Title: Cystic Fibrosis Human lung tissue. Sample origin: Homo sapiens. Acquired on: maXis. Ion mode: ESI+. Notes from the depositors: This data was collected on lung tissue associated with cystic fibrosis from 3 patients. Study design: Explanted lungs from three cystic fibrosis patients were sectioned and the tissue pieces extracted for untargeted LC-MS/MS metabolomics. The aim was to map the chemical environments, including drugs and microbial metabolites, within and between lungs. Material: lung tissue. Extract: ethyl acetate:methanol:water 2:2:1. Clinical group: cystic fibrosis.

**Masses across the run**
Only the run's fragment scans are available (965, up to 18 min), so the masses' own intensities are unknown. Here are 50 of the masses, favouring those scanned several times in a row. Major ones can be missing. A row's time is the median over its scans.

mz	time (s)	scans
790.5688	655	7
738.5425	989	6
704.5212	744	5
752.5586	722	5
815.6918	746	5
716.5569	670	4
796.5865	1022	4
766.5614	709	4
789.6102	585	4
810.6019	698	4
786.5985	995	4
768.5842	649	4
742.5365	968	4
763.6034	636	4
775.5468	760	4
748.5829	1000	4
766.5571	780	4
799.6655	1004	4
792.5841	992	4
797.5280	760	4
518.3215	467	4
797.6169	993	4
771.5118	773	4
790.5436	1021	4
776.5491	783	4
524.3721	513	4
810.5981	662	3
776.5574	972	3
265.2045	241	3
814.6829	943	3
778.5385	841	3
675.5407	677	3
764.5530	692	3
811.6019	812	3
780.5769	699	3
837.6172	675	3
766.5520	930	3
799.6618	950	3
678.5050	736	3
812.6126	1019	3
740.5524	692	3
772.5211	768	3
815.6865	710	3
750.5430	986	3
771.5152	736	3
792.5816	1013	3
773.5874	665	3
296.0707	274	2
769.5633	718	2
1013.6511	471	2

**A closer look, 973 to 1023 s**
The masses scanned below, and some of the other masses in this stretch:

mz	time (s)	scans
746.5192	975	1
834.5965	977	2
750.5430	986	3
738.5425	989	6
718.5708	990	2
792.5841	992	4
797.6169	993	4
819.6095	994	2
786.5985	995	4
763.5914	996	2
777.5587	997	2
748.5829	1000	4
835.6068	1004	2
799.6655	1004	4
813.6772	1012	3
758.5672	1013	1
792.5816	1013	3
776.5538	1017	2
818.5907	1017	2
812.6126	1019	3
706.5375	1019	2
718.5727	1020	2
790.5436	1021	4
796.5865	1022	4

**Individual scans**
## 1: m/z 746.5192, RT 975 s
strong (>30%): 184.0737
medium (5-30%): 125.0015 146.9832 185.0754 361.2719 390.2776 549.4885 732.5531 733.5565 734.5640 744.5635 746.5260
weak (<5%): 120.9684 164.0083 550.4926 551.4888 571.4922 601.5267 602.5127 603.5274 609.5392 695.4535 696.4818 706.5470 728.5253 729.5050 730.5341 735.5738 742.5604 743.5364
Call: Ion formula probably C41H74NNaO7P+. This ion alone may not settle the call.

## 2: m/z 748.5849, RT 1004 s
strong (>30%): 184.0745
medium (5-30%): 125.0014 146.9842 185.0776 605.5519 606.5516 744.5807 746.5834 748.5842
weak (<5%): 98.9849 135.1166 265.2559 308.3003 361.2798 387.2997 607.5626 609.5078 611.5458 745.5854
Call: Ion C41H83NO8P+, likely [M+H]+ of C41H82NO8P; structure open.
Peak assignments:
- 748.5842 precursor
- 605.5519 C39H73O4+

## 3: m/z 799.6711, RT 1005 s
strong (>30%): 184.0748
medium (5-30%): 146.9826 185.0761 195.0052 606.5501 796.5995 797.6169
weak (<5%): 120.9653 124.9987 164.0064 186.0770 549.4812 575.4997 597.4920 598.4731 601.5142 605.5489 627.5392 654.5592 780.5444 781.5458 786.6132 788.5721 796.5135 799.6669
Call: Ion C46H92N2O6P+, likely [M+H]+ of C46H91N2O6P; structure open. A better scan would help confirm this.

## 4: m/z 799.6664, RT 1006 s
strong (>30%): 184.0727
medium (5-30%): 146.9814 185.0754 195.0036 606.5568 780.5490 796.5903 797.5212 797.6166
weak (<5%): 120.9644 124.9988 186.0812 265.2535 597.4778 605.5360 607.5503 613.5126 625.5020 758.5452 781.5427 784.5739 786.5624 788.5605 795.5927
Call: Ion C46H92N2O6P+, likely [M+H]+ of C46H91N2O6P; structure open.
Peak assignments:
- 606.5568 C35H77NO4P+ (loss of C11H15NO2)

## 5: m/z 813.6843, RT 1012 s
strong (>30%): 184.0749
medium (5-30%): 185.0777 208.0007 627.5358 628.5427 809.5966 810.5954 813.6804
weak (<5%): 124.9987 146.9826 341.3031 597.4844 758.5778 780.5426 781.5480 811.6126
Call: Ion C47H94N2O6P+, likely [M+H]+ of C47H93N2O6P; structure open.
Peak assignments:
- 813.6804 precursor
- 628.5427 C37H75NO4P+ (loss of C10H19NO2)
- 341.3031 C21H41O3+

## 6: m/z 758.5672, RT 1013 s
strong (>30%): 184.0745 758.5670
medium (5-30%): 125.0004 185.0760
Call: PC 34:2, C42H80NO8P, [M+H]+; phosphatidylcholine by its class-specific fragments. Sum composition; the individual chains are not resolved.

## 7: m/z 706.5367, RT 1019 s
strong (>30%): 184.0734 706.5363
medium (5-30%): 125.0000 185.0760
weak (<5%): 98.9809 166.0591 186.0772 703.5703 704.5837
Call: Level 3: PC 30:0 | C38H76NO8P | [M+H]+.

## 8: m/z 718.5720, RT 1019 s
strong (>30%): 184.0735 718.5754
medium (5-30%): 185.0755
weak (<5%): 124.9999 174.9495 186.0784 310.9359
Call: ether phosphatidylcholine; PC O-32:1; C40H80NO7P; [M+H]+.

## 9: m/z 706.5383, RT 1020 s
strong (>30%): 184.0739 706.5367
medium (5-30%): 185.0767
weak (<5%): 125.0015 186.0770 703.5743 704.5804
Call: phosphatidylcholine; PC 30:0; C38H76NO8P; [M+H]+.

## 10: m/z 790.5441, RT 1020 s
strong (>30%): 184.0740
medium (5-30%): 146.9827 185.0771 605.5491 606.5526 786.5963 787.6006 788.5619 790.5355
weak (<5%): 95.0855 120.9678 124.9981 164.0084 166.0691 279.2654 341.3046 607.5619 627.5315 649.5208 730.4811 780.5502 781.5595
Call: Ion formula probably C45H77NO8P+.

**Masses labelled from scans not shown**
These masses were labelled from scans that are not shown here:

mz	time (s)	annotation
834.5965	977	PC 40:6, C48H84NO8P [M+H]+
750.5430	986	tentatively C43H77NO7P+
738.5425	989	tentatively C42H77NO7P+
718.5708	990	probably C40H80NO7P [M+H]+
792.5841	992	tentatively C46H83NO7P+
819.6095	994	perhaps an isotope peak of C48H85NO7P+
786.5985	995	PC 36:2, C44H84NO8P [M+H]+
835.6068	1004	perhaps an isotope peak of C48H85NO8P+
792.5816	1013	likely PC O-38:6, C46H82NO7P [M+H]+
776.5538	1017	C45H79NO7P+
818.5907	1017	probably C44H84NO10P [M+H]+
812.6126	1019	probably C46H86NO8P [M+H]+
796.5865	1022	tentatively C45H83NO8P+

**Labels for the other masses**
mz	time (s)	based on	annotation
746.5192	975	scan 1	tentatively C41H74NNaO7P+
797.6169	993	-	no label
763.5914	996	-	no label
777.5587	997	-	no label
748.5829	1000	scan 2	probably C41H82NO8P [M+H]+
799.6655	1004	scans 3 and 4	probably C46H91N2O6P [M+H]+
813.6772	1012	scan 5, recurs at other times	probably C47H93N2O6P [M+H]+ (perhaps background, or a peak's tail)
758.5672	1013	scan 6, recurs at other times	PC 34:2, C42H80NO8P [M+H]+ (perhaps background, or a peak's tail)
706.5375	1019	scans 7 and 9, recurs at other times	PC 30:0, C38H76NO8P [M+H]+ (perhaps background, or a peak's tail)
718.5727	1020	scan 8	PC O-32:1, C40H80NO7P [M+H]+
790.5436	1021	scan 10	tentatively C45H77NO8P+